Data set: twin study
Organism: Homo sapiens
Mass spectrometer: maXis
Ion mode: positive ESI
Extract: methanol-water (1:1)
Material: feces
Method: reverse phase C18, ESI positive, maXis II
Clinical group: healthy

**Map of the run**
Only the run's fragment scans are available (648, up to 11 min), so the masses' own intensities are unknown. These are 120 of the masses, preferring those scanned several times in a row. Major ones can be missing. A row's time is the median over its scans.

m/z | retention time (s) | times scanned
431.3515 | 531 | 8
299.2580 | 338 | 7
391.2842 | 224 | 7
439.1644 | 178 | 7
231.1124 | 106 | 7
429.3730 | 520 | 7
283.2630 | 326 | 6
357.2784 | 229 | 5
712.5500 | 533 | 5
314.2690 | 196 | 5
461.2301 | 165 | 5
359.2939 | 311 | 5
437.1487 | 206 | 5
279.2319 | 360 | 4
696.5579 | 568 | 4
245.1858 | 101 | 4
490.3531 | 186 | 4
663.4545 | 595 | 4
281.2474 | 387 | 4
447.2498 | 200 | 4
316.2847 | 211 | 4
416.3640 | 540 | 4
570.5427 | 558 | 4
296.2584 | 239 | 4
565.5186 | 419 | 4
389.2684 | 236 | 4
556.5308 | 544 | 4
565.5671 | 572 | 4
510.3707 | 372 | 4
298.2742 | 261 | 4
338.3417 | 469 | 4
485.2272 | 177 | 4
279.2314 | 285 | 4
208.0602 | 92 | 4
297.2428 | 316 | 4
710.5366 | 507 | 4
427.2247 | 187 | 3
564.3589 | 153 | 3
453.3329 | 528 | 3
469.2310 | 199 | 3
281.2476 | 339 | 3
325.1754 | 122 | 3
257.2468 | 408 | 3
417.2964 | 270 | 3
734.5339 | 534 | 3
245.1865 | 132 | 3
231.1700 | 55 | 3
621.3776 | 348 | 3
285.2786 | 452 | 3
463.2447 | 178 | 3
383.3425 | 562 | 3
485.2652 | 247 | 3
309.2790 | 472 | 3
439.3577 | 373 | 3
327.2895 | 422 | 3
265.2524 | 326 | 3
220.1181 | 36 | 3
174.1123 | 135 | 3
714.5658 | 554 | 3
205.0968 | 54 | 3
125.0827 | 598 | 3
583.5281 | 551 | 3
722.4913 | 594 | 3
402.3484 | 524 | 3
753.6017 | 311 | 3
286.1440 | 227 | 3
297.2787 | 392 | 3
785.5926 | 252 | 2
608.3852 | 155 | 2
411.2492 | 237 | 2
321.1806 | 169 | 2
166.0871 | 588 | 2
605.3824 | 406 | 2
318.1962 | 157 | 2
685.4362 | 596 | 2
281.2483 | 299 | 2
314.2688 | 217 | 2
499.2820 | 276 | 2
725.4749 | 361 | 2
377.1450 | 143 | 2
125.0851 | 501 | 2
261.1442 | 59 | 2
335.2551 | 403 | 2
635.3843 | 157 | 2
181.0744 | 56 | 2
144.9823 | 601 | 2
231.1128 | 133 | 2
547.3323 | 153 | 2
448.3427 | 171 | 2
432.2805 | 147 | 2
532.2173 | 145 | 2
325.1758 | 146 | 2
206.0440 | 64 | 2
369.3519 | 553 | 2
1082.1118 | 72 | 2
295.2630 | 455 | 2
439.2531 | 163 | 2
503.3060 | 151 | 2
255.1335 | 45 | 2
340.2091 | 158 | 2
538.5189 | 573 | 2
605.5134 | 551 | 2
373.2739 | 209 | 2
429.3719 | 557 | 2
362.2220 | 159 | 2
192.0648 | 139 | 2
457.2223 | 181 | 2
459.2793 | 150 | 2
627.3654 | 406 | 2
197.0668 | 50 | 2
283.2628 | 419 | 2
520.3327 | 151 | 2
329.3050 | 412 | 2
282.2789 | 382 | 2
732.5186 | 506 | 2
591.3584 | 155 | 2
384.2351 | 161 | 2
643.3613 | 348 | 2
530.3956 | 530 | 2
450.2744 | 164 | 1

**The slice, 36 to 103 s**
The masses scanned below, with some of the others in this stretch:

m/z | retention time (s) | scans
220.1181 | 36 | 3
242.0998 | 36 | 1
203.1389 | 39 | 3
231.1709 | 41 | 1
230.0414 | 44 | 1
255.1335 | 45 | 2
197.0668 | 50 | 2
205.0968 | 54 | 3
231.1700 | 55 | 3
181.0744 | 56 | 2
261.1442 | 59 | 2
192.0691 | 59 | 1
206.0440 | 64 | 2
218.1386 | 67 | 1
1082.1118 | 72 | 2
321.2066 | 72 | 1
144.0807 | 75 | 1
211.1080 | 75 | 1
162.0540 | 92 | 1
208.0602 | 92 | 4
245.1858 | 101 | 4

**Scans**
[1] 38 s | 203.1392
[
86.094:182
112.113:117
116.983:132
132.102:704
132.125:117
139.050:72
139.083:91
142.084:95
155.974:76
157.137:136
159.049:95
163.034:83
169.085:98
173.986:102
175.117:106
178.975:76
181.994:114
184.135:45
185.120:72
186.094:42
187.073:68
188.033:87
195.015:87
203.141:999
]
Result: By mass alone: 132.102 C6H14NO2+. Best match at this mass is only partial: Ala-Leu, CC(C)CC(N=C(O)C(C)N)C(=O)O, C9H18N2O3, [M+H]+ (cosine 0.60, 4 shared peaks).

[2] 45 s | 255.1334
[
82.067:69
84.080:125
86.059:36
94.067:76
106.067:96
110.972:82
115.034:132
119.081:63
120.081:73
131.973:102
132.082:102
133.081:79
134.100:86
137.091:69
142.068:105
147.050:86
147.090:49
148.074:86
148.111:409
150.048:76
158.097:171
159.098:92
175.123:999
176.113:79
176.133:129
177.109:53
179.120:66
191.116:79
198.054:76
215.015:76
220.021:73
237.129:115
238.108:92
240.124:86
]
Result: Best ion formula, uncertain: C12H19N2O4+. (p = 0.83).
Possible structures for C12H18N2O4 [M+H]+ (probability):
- pyrraline, NC(CCCCn1c(C=O)ccc1CO)C(=O)O 0.22
- something else 0.78
Peak formulas, by exact mass:
- 84.080 C5H10N+
- 119.081 C4H11N2O2+
- 120.081 C8H10N+
- 137.091 C4H13N2O3+
- 148.111 C10H14N+
- 175.123 C11H15N2+ loss of CH4O4
- 238.108 C12H16NO4+ loss of NH3

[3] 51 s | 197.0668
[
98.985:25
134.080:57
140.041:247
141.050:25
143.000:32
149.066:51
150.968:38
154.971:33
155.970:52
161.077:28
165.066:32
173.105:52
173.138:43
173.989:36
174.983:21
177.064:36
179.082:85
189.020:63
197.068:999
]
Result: The ion is C7H9N4O3+. This scan alone may not settle the call.

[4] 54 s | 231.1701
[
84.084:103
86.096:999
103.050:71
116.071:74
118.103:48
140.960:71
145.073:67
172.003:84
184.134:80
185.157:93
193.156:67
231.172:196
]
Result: C11H23N2O3+; most likely C11H22N2O3 as [M+H]+. No structure assigned. (p = 0.72).
Peak formulas, by exact mass:
- 86.096 C5H12N+
- 103.050 C3H7N2O2+
- 116.071 C5H10NO2+
- 184.134 C10H18NO2+ loss of CH5NO
- 231.172 precursor

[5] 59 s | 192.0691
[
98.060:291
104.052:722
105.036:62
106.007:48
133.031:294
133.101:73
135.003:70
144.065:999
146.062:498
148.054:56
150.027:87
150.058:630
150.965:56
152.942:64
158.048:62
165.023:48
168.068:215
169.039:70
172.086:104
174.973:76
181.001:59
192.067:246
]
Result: Likely N-acetyl-dl-methionine, CSCCC(NC(C)=O)C(=O)O (C7H13NO3S, [M+H]+). (p = 0.89).
Possible structures for C7H13NO3S [M+H]+ (probability):
- N-acetyl-dl-methionine, CSCCC(NC(C)=O)C(=O)O 0.89
- something else 0.11
Peak formulas, by exact mass:
- 98.060 C5H8NO+ loss of C2H6O2S
- 104.052 C4H10NS+ loss of C3H4O3
- 105.036 C4H9OS+ loss of C3H5NO2
- 133.031 C5H9O2S+ from *C(CCSC)C(=O)O
- 144.065 C6H10NO3+ loss of CH4S
- 146.062 C6H12NOS+ loss of CH2O2
- 150.058 C5H12NO2S+ loss of C2H2O
- 192.067 precursor

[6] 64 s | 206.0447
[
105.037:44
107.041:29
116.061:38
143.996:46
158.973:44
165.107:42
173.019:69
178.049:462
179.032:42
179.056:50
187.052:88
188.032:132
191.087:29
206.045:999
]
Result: C10H8NO4+; most likely C10H7NO4 as [M+H]+. No structure assigned. (p = 0.83).
Possible structures for C10H7NO4 [M+H]+ (probability):
- 8-hydroxy-2-methyl-1H-quinoline-4,5,6-trione, Cc1cc(=O)c2c([nH]1)C(O)=CC(=O)C2=O 0.08
- xanthurenic acid, O=C(O)c1cc(O)c2cccc(O)c2n1 0.05
- something else 0.87
Peak formulas, by exact mass:
- 178.049 C9H8NO3+ loss of CO
- 206.045 precursor

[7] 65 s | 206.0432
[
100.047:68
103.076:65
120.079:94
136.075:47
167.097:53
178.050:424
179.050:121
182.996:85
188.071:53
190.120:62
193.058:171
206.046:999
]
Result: No annotation.

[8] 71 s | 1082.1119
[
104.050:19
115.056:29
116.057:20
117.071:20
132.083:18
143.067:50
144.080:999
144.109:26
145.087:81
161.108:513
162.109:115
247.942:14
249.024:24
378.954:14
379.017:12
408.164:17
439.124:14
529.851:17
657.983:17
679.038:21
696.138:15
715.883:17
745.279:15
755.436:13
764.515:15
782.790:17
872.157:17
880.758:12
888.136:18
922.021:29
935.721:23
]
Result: By mass alone: 161.108 C10H13N2+, 144.080 C10H10N+.

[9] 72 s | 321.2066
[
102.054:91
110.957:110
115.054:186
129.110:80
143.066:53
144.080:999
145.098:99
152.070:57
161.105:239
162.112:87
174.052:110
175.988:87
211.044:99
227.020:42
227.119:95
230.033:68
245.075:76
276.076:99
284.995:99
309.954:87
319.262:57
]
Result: C20H25N4+; most likely C10H12N2 as [2M+H]+. No structure assigned. Another ion of the same compound would help confirm this. (p = 0.83).
Peak formulas, by exact mass:
- 115.054 C9H7+
- 144.080 C10H10N+

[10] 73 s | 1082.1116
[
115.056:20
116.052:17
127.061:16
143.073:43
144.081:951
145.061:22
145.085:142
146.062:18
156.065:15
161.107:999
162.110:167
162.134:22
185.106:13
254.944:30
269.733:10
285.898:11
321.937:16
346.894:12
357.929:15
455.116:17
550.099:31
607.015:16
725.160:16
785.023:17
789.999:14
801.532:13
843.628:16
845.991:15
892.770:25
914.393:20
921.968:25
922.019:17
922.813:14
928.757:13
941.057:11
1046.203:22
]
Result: By mass alone: 161.107 C10H13N2+, 144.081 C10H10N+.

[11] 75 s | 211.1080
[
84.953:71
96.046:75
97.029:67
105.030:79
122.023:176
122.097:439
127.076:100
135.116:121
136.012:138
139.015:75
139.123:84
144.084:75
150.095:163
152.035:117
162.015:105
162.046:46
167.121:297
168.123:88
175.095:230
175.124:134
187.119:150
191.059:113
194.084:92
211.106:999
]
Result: The ion is C10H15N2O3+. This scan alone may not settle the call.

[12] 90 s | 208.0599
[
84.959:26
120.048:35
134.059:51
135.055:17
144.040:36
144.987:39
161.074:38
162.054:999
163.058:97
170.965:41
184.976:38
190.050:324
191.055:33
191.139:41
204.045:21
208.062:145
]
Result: C10H10NO4+; most likely C10H9NO4 as [M+H]+. No structure assigned. This scan alone may not settle the call. (p = 0.92).
Possible structures for C10H9NO4 [M+H]+ (probability):
- 2-(6-hydroxy-2-oxo-1,3-dihydroindol-3-yl)acetic acid, O=C(O)CC1C(=O)Nc2cc(O)ccc21 0.15
- 2-(5-hydroxy-2-oxo-1,3-dihydroindol-3-yl)acetic acid, O=C(O)CC1C(=O)Nc2ccc(O)cc21 (in silico) 0.06
- something else 0.79
Peak formulas, by exact mass:
- 134.059 C8H8NO+ loss of C2H2O3
- 162.054 C9H8NO2+ loss of CH2O2
- 190.050 C10H8NO3+ loss of H2O
- 208.062 precursor

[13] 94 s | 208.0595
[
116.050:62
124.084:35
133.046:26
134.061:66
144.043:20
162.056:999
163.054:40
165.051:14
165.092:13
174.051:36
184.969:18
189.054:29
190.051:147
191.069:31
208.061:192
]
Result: The ion is C10H10NO4+. This scan alone may not settle the call.

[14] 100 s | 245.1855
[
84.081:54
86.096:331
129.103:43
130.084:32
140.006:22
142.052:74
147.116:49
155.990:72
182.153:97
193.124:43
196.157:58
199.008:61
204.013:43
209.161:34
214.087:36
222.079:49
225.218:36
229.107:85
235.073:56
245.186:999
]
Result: Best ion formula, uncertain: C12H25N2O3+.

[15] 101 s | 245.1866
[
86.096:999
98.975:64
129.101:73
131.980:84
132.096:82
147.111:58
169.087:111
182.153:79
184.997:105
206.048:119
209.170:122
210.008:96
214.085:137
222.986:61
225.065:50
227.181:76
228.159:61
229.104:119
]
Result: Best ion formula, uncertain: C12H25N2O3+. (p = 0.89). Class: Carboxylic acids and derivatives.
Peak formulas, by exact mass:
- 86.096 C5H12N+
- 129.101 C6H13N2O+
- 182.153 C11H20NO+ loss of CH5NO2
- 228.159 C12H22NO3+ loss of NH3

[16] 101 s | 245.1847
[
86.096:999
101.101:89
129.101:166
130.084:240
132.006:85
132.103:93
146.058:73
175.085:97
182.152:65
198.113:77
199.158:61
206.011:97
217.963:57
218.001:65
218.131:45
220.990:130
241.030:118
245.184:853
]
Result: C12H25N2O3+; most likely C12H24N2O3 as [M+H]+. No structure assigned. This scan alone may not settle the call. (p = 0.83).
Possible structures for C12H24N2O3 [M+H]+ (probability):
- Leucylleucine, CC(C)CC(N)C(=O)NC(CC(C)C)C(=O)O 0.09
- H-Leu-Ile-OH, CCC(C)C(NC(=O)C(N)CC(C)C)C(=O)O 0.06
- something else 0.85
Peak formulas, by exact mass:
- 86.096 C5H12N+
- 245.184 precursor

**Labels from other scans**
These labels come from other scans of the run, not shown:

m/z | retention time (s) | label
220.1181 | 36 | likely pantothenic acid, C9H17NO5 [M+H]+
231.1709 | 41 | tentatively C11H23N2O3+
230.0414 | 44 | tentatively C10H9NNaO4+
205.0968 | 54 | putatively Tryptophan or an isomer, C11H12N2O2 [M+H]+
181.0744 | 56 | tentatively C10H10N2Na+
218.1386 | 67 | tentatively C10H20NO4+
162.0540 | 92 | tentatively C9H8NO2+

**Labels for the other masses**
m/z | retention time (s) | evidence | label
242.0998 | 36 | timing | probably [M+Na]+ of the molecule that gives 220.1181 (likely pantothenic acid)
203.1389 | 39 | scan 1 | unassigned
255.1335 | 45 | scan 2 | tentatively C12H19N2O4+
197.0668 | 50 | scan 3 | probably C7H9N4O3+
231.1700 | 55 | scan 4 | probably C11H22N2O3 [M+H]+
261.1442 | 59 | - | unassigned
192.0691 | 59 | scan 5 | likely N-acetyl-dl-methionine, C7H13NO3S [M+H]+
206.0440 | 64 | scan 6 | probably C10H7NO4 [M+H]+
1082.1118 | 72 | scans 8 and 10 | unassigned
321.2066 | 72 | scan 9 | probably C10H12N2 [2M+H]+
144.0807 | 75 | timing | probably [M+H-NH3]+ of the molecule that gives 321.2066 (C10H12N2)
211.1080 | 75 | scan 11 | probably C10H15N2O3+
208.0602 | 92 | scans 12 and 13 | probably C10H9NO4 [M+H]+
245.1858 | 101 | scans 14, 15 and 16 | probably C12H24N2O3 [M+H]+

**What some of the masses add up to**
- At 36 s, 2 masses probably come from one molecule, likely pantothenic acid (C9H17NO5): 220.1181 [M+H]+ and 242.0998 [M+Na]+.
- At 72 s, 2 masses probably come from one molecule, C10H12N2: 321.2066 [2M+H]+ and 144.0807 [M+H-NH3]+.